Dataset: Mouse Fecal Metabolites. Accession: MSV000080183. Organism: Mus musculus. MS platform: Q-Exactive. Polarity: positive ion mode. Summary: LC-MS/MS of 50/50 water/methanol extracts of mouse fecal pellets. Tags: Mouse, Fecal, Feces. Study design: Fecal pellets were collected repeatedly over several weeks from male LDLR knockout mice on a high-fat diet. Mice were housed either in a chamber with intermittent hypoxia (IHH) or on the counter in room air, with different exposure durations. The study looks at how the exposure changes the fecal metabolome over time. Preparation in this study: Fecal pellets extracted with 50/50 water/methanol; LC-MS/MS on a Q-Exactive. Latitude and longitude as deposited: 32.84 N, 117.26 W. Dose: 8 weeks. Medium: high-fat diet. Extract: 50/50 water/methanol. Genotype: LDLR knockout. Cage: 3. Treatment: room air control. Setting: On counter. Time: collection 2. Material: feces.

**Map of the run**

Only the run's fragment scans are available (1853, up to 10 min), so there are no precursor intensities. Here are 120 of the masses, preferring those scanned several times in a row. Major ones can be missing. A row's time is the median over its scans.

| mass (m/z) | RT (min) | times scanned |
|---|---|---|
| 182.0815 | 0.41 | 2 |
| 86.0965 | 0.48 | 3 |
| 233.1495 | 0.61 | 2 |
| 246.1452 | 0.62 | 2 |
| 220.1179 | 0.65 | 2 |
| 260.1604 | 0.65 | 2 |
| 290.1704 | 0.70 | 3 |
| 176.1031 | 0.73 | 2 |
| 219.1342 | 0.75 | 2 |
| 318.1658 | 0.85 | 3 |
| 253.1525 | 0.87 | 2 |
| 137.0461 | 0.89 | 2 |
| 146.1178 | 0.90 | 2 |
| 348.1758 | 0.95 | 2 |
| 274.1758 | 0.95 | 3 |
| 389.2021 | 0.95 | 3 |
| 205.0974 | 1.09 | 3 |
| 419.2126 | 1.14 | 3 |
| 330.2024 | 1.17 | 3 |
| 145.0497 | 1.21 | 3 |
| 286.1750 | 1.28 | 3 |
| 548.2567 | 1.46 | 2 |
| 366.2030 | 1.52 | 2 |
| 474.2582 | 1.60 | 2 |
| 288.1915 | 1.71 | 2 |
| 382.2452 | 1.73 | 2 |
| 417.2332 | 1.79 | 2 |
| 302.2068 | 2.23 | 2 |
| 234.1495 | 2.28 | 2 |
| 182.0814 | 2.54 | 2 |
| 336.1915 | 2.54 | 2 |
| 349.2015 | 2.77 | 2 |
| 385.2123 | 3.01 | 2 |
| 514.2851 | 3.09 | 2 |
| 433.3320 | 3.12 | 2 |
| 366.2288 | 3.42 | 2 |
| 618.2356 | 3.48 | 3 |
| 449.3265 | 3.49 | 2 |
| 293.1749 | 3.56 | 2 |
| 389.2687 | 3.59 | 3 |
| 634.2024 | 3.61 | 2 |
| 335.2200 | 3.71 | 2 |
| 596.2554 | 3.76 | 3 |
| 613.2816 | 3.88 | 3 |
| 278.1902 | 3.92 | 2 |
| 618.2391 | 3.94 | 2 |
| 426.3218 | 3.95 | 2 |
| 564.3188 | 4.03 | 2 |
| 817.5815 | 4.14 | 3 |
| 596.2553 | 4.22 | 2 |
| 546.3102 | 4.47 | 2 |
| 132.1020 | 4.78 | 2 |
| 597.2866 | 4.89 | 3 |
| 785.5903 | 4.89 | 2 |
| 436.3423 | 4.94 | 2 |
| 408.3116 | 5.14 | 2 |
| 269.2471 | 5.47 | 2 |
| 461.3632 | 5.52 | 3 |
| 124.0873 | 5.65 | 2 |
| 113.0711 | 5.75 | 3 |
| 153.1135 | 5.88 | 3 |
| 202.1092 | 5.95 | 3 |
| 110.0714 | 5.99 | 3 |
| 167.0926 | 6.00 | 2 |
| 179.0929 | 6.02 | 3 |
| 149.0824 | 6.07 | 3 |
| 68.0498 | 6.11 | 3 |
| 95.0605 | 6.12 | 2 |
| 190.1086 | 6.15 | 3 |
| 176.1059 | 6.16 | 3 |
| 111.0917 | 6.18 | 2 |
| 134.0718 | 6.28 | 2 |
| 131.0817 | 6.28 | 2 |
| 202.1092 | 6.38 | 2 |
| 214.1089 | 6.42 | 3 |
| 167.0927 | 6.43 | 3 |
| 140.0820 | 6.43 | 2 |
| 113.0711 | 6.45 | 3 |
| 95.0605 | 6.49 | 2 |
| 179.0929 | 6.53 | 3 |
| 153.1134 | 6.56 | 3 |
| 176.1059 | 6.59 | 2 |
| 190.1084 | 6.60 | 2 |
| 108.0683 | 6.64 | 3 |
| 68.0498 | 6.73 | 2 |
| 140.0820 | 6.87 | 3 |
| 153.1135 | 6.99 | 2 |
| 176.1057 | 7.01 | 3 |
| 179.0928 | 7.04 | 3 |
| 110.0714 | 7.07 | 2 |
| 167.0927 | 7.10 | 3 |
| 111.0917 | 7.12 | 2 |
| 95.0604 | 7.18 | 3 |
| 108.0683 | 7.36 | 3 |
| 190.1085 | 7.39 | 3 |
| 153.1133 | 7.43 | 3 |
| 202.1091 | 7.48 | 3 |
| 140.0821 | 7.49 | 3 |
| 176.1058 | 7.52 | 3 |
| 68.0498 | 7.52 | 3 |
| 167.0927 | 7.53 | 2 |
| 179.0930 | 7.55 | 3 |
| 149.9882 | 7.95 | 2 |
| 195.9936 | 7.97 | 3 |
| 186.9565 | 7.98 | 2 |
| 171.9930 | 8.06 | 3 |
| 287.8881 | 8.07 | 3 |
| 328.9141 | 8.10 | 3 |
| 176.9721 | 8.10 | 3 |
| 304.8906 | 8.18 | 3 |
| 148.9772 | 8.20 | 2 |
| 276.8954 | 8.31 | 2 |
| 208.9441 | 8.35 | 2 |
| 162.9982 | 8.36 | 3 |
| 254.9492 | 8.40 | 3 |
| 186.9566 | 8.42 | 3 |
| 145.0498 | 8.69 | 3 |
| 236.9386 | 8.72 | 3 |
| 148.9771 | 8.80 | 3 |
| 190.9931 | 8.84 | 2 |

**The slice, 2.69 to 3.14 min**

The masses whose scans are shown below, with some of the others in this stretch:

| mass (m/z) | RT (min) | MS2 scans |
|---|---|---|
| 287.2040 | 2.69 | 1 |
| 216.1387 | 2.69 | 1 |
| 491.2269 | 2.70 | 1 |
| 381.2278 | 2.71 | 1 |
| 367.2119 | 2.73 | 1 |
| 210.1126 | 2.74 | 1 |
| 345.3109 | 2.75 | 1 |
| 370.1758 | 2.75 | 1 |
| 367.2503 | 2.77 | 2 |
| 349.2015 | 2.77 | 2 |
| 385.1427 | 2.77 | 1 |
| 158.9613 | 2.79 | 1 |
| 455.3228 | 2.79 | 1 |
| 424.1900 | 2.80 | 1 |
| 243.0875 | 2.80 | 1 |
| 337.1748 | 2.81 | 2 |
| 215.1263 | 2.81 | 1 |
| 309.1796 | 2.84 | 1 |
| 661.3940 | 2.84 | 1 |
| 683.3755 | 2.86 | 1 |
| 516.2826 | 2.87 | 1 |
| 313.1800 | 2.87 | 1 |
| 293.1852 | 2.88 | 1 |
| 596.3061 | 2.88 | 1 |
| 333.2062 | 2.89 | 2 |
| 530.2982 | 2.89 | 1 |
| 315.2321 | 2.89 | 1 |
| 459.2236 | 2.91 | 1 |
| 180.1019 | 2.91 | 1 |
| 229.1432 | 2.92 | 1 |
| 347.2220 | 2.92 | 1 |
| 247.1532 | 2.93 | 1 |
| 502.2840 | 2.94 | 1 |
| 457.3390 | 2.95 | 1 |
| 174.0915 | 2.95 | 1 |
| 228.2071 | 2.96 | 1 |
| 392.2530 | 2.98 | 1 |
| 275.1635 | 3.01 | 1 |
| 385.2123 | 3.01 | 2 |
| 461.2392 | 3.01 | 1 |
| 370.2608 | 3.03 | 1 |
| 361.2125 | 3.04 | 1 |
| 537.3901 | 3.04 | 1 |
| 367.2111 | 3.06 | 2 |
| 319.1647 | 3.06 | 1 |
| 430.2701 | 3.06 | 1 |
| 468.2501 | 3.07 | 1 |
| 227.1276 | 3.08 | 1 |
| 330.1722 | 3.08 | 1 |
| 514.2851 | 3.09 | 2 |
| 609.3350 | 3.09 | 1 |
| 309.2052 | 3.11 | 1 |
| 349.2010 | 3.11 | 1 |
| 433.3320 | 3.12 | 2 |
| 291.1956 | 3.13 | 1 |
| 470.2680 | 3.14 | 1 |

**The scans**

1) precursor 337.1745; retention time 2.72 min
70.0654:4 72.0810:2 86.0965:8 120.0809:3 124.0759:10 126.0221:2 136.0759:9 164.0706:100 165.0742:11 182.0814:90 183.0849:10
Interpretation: C17H25N2O5+; most likely C17H24N2O5 as [M+H]+. No structure assigned. A better scan would help confirm this. Confidence 0.78.
Fragment ions:
- 86.0965 C5H12N+
- 124.0759 C7H10NO+
- 136.0759 C8H10NO+
- 164.0706 C9H10NO2+
- 182.0814 C9H12NO3+

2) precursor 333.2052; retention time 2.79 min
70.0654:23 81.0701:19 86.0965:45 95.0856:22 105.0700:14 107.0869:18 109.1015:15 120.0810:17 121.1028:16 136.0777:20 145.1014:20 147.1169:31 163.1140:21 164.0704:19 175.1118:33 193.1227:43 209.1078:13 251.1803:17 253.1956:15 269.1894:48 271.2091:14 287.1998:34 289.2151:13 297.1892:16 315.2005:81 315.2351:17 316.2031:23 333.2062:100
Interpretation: Losses from the precursor: CO2 to 289.2151, CH2O2 to 287.1998, CH2O2 + H2O to 269.1894. Fragments with one fitting formula: 147.1169 C11H15+, 145.1014 C11H13+, 120.0810 C8H10N+, 109.1015 C8H13+, 105.0700 C8H9+, 95.0856 C7H11+, 86.0965 C5H12N+, 81.0701 C6H9+, 70.0654 C4H8N+. Formula: undetermined. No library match.

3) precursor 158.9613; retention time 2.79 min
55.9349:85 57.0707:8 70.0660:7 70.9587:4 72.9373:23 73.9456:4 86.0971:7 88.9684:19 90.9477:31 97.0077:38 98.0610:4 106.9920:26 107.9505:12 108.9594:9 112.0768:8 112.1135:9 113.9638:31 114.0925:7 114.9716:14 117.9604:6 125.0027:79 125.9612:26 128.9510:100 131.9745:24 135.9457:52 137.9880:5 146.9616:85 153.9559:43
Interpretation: Likely salt cluster ion. Confidence 0.80.

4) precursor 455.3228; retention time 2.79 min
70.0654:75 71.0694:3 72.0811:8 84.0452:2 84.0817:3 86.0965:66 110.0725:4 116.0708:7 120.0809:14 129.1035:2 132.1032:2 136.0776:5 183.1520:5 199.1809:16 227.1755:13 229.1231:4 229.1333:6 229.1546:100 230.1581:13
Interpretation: Ion formula C23H43N4O5+; adduct and structure open. Confidence 1.00.
Fragment ions:
- 70.0654 C4H8N+
- 72.0811 C4H10N+
- 86.0965 C5H12N+
- 116.0708 C5H10NO2+
- 120.0809 C8H10N+
- 199.1809 C11H23N2O+
- 227.1755 C12H23N2O2+
- 229.1333 C14H17N2O+
- 229.1546 C11H21N2O3+

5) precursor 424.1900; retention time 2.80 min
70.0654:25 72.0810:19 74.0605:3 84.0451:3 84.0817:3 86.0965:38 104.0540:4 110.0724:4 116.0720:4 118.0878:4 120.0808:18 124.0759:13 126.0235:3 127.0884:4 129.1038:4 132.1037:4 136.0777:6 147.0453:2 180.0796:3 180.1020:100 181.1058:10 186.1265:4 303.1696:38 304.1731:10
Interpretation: Fragments with one fitting formula: 120.0808 C8H10N+, 86.0965 C5H12N+, 72.0810 C4H10N+, 70.0654 C4H8N+. Ranked ion formulas (unconfirmed): C20H30N3O5S+ 0.12. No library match.

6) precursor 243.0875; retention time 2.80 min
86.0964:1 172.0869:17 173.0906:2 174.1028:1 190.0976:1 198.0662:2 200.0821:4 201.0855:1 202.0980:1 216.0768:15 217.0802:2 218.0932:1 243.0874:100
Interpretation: lumichrome, C12H10N4O2, [M+H]+, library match (level 2). SMILES Cc1cc2nc3nc(O)nc(O)c3nc2cc1C Stereochemistry is not determined.
Fragment ions:
- 172.0869 C10H10N3+ (loss of C2HNO2)
- 198.0662 C11H8N3O+ (loss of CH3NO)
- 200.0821 C11H10N3O+ (loss of HNCO)
- 216.0768 C11H10N3O2+ (loss of HCN)
- 243.0874 precursor

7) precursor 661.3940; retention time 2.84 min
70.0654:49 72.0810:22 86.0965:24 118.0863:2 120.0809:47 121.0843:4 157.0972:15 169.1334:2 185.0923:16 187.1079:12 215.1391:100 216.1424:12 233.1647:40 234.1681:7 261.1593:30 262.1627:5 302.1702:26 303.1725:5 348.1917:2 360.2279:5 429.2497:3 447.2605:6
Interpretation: C33H53N6O8+; most likely C33H52N6O8 as [M+H]+. No structure assigned. Confidence 0.99.
Fragment ions:
- 70.0654 C4H8N+
- 72.0810 C4H10N+
- 86.0965 C5H12N+
- 120.0809 C8H10N+
- 157.0972 C7H13N2O2+
- 185.0923 C8H13N2O3+
- 187.1079 C8H15N2O3+
- 215.1391 C10H19N2O3+
- 233.1647 C14H21N2O+
- 261.1593 C15H21N2O2+
- 302.1702 C13H24N3O5+
- 360.2279 C20H30N3O3+
- 447.2605 C23H35N4O5+
Candidates for C33H52N6O8 [M+H]+, with the chance of each:
- CC(C)CC(NC(=O)C(N)Cc1ccccc1)C(=O)NC(C(=O)NC(CO)C(=O)N1CCCC1C(=O)NC(C(=O)O)C(C)C)C(C)C (in silico), p=0.14
- other, p=0.86

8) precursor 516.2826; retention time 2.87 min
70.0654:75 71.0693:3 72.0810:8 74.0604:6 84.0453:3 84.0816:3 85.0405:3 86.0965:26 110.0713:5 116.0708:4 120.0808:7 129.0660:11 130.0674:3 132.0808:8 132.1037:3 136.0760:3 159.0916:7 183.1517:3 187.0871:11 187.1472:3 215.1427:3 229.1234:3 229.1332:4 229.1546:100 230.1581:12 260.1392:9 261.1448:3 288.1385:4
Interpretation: C26H38N5O6+; most likely C26H37N5O6 as [M+H]+. No structure assigned. Confidence 0.97.
Fragment ions:
- 70.0654 C4H8N+
- 72.0810 C4H10N+
- 74.0604 C3H8NO+
- 86.0965 C5H12N+
- 110.0713 C5H8N3+
- 120.0808 C8H10N+
- 129.0660 C5H9N2O2+
- 132.0808 C9H10N+
- 159.0916 C10H11N2+
- 187.0871 C11H11N2O+
- 229.1332 C14H17N2O+
- 229.1546 C11H21N2O3+
- 260.1392 C14H18N3O2+
Candidates for C26H37N5O6 [M+H]+, with the chance of each:
- CCC(C)C(NC(=O)C1CCCN1C(=O)C(Cc1c[nH]c2ccccc12)NC(=O)C(N)C(C)O)C(=O)O (in silico), p=0.09
- CC(C)CC(NC(=O)C1CCCN1C(=O)C(Cc1c[nH]c2ccccc12)NC(=O)C(N)C(C)O)C(=O)O (in silico), p=0.04
- other, p=0.87

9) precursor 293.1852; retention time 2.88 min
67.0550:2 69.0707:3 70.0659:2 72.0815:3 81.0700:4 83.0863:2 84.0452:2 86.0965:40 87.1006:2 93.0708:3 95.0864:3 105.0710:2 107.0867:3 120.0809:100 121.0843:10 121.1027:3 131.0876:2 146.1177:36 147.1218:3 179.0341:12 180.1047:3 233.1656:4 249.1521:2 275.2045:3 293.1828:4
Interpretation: C16H25N2O3+; most likely C16H24N2O3 as [M+H]+. No structure assigned. Confidence 0.96. Class: Carboxylic acids and derivatives.
Fragment ions:
- 81.0700 C6H9+
- 86.0965 C5H12N+
- 120.0809 C8H10N+
- 146.1177 C7H16NO2+
- 293.1828 precursor
Candidates for C16H24N2O3 [M+H]+, with the chance of each:
- COC(=O)C(CC(C)C)NC(=O)C(N)Cc1ccccc1, p=0.20
- other, p=0.80

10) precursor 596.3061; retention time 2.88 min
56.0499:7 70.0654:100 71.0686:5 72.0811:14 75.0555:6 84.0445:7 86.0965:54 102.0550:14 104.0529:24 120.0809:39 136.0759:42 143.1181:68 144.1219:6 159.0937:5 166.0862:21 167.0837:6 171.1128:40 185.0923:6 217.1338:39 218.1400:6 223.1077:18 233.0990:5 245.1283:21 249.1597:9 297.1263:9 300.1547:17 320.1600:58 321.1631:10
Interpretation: Ion formula C31H42N5O7+; adduct and structure open. Confidence 0.93.
Fragment ions:
- 56.0499 C3H6N+
- 70.0654 C4H8N+
- 72.0811 C4H10N+
- 75.0555 C2H7N2O+
- 84.0445 C4H6NO+
- 86.0965 C5H12N+
- 102.0550 C4H8NO2+
- 120.0809 C8H10N+
- 136.0759 C8H10NO+
- 143.1181 C7H15N2O+
- 166.0862 C9H12NO2+
- 171.1128 C8H15N2O2+
- 185.0923 C8H13N2O3+
- 217.1338 C13H17N2O+
- 223.1077 C11H15N2O3+
- 245.1283 C14H17N2O2+
- 249.1597 C14H21N2O2+
- 300.1547 C13H22N3O5+
- 320.1600 C16H22N3O4+

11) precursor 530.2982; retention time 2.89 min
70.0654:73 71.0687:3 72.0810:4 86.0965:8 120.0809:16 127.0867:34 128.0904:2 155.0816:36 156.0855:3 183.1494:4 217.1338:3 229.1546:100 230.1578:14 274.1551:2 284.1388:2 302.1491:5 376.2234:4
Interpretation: C27H40N5O6+; most likely C27H39N5O6 as [M+H]+. No structure assigned. Confidence 1.00. Class: Polypeptides.
Fragment ions:
- 70.0654 C4H8N+
- 86.0965 C5H12N+
- 120.0809 C8H10N+
- 127.0867 C6H11N2O+
- 155.0816 C7H11N2O2+
- 229.1546 C11H21N2O3+
- 302.1491 C16H20N3O3+
Candidates for C27H39N5O6 [M+H]+, with the chance of each:
- CCC(C)C(NC(=O)C1CCCN1C(=O)C(Cc1ccccc1)NC(=O)C1CCCN1C(=O)CN)C(=O)O, p=0.49
- CC(C)CC(NC(=O)C1CCCN1C(=O)C(Cc1ccccc1)NC(=O)C1CCCN1C(=O)CN)C(=O)O, p=0.21
- other, p=0.30

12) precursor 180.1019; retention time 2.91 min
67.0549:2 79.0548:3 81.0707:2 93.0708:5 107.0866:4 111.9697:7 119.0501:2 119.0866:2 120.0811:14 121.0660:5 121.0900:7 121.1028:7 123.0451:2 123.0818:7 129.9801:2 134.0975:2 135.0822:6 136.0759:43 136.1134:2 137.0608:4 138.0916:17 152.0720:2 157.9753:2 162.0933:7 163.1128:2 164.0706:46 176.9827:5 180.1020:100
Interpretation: Ion formula C10H14NO2+; adduct and structure open. Confidence 0.99.
Fragment ions:
- 79.0548 C6H7+
- 81.0707 C6H9+ (loss of C4H5NO2)
- 93.0708 C7H9+ (loss of C3H5NO2)
- 107.0866 C8H11+ (loss of C2H3NO2)
- 119.0501 C8H7O+ (loss of C2H7NO)
- 119.0866 C9H11+ (loss of CH3NO2)
- 120.0811 C8H10N+ (loss of C2H4O2)
- 134.0975 C9H12N+ (loss of CH2O2)
- 136.0759 C8H10NO+ (loss of C2H4O)
- 137.0608 C8H9O2+ (loss of C2H5N)
- 138.0916 C8H12NO+ (loss of C2H2O)
- 164.0706 C9H10NO2+ (loss of CH4)
- 180.1020 precursor

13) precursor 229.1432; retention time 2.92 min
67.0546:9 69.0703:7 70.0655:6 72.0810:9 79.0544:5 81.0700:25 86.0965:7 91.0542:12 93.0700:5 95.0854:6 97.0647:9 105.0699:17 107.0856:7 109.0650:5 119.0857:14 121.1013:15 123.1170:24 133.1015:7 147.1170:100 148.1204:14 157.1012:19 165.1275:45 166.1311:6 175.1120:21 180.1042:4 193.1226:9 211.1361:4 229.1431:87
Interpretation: Ion formula C12H21O4+; adduct and structure open. Confidence 1.00.
Fragment ions:
- 67.0546 C5H7+
- 69.0703 C5H9+
- 79.0544 C6H7+
- 81.0700 C6H9+
- 91.0542 C7H7+
- 93.0700 C7H9+
- 95.0854 C7H11+
- 97.0647 C6H9O+
- 105.0699 C8H9+
- 107.0856 C8H11+
- 109.0650 C7H9O+
- 119.0857 C9H11+
- 121.1013 C9H13+
- 123.1170 C9H15+
- 133.1015 C10H13+
- 147.1170 C11H15+
- 157.1012 C12H13+
- 165.1275 C11H17O+ (loss of CH2O2 + H2O)
- 175.1120 C12H15O+ (loss of 3 H2O)
- 193.1226 C12H17O2+ (loss of 2 H2O)
- 229.1431 precursor

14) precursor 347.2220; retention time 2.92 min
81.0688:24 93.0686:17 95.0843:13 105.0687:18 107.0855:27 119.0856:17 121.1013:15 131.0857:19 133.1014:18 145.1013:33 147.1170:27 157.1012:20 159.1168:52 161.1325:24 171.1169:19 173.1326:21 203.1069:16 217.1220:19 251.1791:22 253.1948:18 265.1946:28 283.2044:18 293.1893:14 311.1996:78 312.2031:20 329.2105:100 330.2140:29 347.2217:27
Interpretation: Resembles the [M+H]+ spectrum of Digitoxigenin (CC12CCC(O)CC1CCC1C2CCC2(C)C(C3=CC(=O)OC3)CCC12O, m/z 375.2530); the precursor differs by -C2H4. (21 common, 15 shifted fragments) That gives C21H30O4 ([M+H]+). The link is tentative.
Fragment ions:
- 107.0855 C8H11+
- 119.0856 C9H11+
- 121.1013 C9H13+
- 131.0857 C10H11+
- 133.1014 C10H13+
- 145.1013 C11H13+
- 147.1170 C11H15+
- 157.1012 C12H13+
- 159.1168 C12H15+
- 161.1325 C12H17+
- 171.1169 C13H15+
- 173.1326 C13H17+
- 203.1069 C13H15O2+
- 217.1220 C14H17O2+
- 251.1791 C19H23+
- 265.1946 C20H25+
- 293.1893 C21H25O+ (loss of 3 H2O)
- 311.1996 C21H27O2+ (loss of 2 H2O)
- 329.2105 C21H29O3+ (loss of H2O)
- 347.2217 precursor

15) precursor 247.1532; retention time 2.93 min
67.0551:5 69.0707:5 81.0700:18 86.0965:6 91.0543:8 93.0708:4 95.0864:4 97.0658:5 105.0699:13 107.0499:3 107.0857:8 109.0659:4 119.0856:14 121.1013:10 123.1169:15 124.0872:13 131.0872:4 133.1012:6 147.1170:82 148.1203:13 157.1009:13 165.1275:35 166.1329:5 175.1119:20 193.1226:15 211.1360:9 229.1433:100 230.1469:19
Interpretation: C12H23O5+; most likely C12H22O5 as [M+H]+. No structure assigned. Confidence 0.98.
Fragment ions:
- 67.0551 C5H7+
- 69.0707 C5H9+
- 81.0700 C6H9+
- 91.0543 C7H7+
- 95.0864 C7H11+
- 97.0658 C6H9O+
- 105.0699 C8H9+
- 107.0857 C8H11+
- 119.0856 C9H11+
- 121.1013 C9H13+
- 123.1169 C9H15+
- 133.1012 C10H13+
- 147.1170 C11H15+
- 157.1009 C12H13+
- 165.1275 C11H17O+
- 175.1119 C12H15O+
- 193.1226 C12H17O2+ (loss of 3 H2O)
- 229.1433 C12H21O4+ (loss of H2O)

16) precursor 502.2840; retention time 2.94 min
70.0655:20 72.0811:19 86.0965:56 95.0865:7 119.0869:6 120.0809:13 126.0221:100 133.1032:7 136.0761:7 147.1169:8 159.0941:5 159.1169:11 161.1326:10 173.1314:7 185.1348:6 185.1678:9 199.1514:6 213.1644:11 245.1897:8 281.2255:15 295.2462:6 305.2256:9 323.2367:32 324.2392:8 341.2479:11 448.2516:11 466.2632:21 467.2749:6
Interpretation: C25H44NO7S+; most likely C25H43NO7S as [M+H]+. No structure assigned. Confidence 0.95. Class: Steroids and steroid derivatives.
Fragment ions:
- 70.0655 C4H8N+
- 72.0811 C4H10N+
- 86.0965 C5H12N+
- 95.0865 C7H11+
- 120.0809 C8H10N+
- 126.0221 C2H8NO3S+
- 136.0761 C8H10NO+
- 147.1169 C11H15+
- 159.1169 C12H15+
- 161.1326 C12H17+
- 185.1348 C11H21S+
- 199.1514 C12H23S+
- 213.1644 C16H21+
- 245.1897 C17H25O+
- 295.2462 C19H35S+
- 305.2256 C23H29+
- 323.2367 C23H31O+
- 341.2479 C23H33O2+
- 448.2516 C25H38NO4S+ (loss of 3 H2O)
- 466.2632 C25H40NO5S+ (loss of 2 H2O)
Candidates for C25H43NO7S [M+H]+, with the chance of each:
- CC(CC(=O)NCCS(=O)(=O)O)C1CCC2C3C(O)C(O)C4CC(O)CCC4(C)C3CCC12C (in silico), p=0.13
- CC(CC(=O)NCCS(=O)(=O)O)C1CCC2C3C(O)CC4CC(O)CCC4(C)C3CC(O)C12C, p=0.06
- CC12CCC(O)CC1CC(O)C1C2CCC2(C)C(C(CO)CC(=O)NCCS(=O)(=O)O)CCC12 (in silico), p=0.03
- other, p=0.78

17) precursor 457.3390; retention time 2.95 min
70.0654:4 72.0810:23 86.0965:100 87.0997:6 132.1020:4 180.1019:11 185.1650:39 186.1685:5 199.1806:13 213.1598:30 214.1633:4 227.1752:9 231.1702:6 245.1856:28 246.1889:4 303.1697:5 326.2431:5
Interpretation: C23H45N4O5+; most likely C23H44N4O5 as [M+H]+. No structure assigned. Confidence 1.00.
Fragment ions:
- 70.0654 C4H8N+
- 72.0810 C4H10N+
- 86.0965 C5H12N+
- 132.1020 C6H14NO2+
- 180.1019 C10H14NO2+
- 185.1650 C10H21N2O+
- 199.1806 C11H23N2O+
- 213.1598 C11H21N2O2+
- 227.1752 C12H23N2O2+
- 231.1702 C11H23N2O3+
- 245.1856 C12H25N2O3+
- 326.2431 C17H32N3O3+

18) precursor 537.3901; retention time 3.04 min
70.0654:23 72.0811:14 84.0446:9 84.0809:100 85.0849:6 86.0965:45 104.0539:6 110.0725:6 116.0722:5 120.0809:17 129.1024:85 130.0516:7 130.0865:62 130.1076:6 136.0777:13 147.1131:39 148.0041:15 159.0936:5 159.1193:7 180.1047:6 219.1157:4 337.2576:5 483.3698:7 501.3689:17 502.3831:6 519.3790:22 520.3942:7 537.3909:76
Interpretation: C30H53N2O6+; most likely C30H52N2O6 as [M+H]+. No structure assigned. Confidence 0.95.
Fragment ions:
- 70.0654 C4H8N+
- 72.0811 C4H10N+
- 84.0446 C4H6NO+
- 84.0809 C5H10N+
- 86.0965 C5H12N+
- 120.0809 C8H10N+
- 129.1024 C6H13N2O+
- 130.0865 C6H12NO2+
- 147.1131 C6H15N2O2+
- 219.1157 C17H15+
- 337.2576 C17H37O6+
- 483.3698 C28H51O6+ (loss of C2H2N2)
- 501.3689 C30H49N2O4+ (loss of 2 H2O)
- 519.3790 C30H51N2O5+ (loss of H2O)
- 537.3909 precursor
Candidates for C30H52N2O6 [M+H]+, with the chance of each:
- Lys-bMCA, CC(CCC(=O)NC(CCCCN)C(=O)O)C1CCC2C3C(O)C(O)C4CC(O)CCC4(C)C3CCC12C (in silico), p=0.07
- Lys-CA, CC(CCC(=O)NC(CCCCN)C(=O)O)C1CCC2C3C(O)CC4CC(O)CCC4(C)C3CC(O)C12C, p=0.05
- other, p=0.88

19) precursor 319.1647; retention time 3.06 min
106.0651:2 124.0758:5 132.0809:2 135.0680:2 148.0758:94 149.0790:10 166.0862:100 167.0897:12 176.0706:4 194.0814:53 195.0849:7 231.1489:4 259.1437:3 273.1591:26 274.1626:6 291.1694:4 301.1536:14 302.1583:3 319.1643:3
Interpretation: C17H23N2O4+; most likely C17H22N2O4 as [M+H]+. No structure assigned. Confidence 0.96.
Fragment ions:
- 124.0758 C7H10NO+
- 148.0758 C9H10NO+
- 166.0862 C9H12NO2+
- 194.0814 C10H12NO3+
- 231.1489 C14H19N2O+ (loss of C3H4O3)
- 273.1591 C16H21N2O2+ (loss of CH2O2)
- 301.1536 C17H21N2O3+ (loss of H2O)
- 319.1643 precursor

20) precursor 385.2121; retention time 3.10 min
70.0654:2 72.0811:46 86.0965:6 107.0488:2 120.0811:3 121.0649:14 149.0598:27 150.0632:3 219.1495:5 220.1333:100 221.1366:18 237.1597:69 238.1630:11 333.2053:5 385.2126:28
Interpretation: Ion formula C22H29N2O4+; adduct and structure open. Confidence 0.98.
Fragment ions:
- 72.0811 C4H10N+
- 86.0965 C5H12N+
- 121.0649 C8H9O+
- 149.0598 C9H9O2+
- 219.1495 C13H19N2O+
- 220.1333 C13H18NO2+
- 237.1597 C13H21N2O2+
- 385.2126 precursor

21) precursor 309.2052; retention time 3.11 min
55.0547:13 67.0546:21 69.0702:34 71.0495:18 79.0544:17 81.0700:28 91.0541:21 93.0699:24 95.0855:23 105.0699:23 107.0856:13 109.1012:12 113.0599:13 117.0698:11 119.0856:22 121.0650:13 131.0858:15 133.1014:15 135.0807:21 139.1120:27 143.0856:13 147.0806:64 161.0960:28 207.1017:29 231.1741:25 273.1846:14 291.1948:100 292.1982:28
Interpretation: Ion formula C18H29O4+; adduct and structure open. Confidence 1.00.
Fragment ions:
- 55.0547 C4H7+
- 67.0546 C5H7+
- 69.0702 C5H9+
- 71.0495 C4H7O+
- 79.0544 C6H7+
- 81.0700 C6H9+
- 91.0541 C7H7+
- 93.0699 C7H9+
- 95.0855 C7H11+
- 105.0699 C8H9+
- 107.0856 C8H11+
- 109.1012 C8H13+
- 113.0599 C6H9O2+
- 117.0698 C9H9+
- 119.0856 C9H11+
- 121.0650 C8H9O+
- 131.0858 C10H11+
- 133.1014 C10H13+
- 135.0807 C9H11O+
- 139.1120 C9H15O+
- 143.0856 C11H11+
- 147.0806 C10H11O+
- 161.0960 C11H13O+
- 207.1017 C12H15O3+
- 231.1741 C16H23O+ (loss of C2H6O3)
- 273.1846 C18H25O2+ (loss of 2 H2O)
- 291.1948 C18H27O3+ (loss of H2O)

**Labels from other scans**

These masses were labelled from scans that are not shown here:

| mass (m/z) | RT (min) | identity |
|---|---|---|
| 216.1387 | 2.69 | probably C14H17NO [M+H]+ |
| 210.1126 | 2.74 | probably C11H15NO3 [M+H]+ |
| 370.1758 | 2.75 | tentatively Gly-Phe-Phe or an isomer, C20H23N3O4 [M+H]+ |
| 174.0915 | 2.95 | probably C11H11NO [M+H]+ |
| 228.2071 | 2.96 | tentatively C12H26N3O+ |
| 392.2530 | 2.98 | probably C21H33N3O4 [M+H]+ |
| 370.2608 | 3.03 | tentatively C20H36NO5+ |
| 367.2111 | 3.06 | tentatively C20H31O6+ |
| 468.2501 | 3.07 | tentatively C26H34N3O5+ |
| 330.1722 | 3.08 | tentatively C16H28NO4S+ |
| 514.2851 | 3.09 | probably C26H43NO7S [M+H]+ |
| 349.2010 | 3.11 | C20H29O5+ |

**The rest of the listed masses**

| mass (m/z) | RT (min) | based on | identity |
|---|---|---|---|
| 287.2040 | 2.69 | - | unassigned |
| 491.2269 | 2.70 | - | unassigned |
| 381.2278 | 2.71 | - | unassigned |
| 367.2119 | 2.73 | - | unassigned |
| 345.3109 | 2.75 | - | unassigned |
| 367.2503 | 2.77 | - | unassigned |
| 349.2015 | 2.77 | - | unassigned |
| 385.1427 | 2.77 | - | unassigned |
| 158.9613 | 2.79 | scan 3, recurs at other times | probably a salt cluster ion (perhaps background, or a peak's tail) |
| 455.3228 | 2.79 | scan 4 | C23H43N4O5+ |
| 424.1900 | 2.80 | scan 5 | unassigned |
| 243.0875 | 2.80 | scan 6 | putatively lumichrome, C12H10N4O2 [M+H]+ |
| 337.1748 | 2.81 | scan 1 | probably C17H24N2O5 [M+H]+ |
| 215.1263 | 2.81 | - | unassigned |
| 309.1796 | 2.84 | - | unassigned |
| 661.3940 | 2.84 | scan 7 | probably C33H52N6O8 [M+H]+ |
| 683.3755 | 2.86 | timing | probably [M+Na]+ of the molecule that gives 661.3940 (C33H52N6O8) |
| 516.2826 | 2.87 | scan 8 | probably C26H37N5O6 [M+H]+ |
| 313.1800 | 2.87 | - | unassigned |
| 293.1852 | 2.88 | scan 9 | probably C16H24N2O3 [M+H]+ |
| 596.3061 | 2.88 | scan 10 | C31H42N5O7+ |
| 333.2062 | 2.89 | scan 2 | unassigned |
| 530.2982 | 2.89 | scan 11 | probably C27H39N5O6 [M+H]+ |
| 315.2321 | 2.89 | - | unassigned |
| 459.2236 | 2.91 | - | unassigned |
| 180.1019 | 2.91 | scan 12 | C10H14NO2+ |
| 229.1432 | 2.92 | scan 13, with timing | probably [M+H-H2O]+ of the molecule that gives 247.1532 (C12H22O5) |
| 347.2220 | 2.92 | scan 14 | probably C21H30O4 [M+H]+ |
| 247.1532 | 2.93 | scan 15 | probably C12H22O5 [M+H]+ |
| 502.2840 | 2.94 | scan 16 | probably C25H43NO7S [M+H]+ |
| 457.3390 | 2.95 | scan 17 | probably C23H44N4O5 [M+H]+ |
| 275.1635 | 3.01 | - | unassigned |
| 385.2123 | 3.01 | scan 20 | C22H29N2O4+ |
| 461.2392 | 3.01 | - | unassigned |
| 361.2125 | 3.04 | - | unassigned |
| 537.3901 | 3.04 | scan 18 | probably C30H52N2O6 [M+H]+ |
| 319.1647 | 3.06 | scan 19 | probably C17H22N2O4 [M+H]+ |
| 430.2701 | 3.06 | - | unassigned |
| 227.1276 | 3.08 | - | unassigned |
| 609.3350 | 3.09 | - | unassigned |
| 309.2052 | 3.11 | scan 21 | C18H29O4+ |
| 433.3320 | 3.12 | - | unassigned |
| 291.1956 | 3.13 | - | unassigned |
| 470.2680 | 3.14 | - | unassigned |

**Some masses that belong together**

- At 2.84 min, 2 masses probably come from one molecule, C33H52N6O8: 661.3940 [M+H]+ and 683.3755 [M+Na]+.
- At 2.93 min, 2 masses probably come from one molecule, C12H22O5: 247.1532 [M+H]+ and 229.1432 [M+H-H2O]+.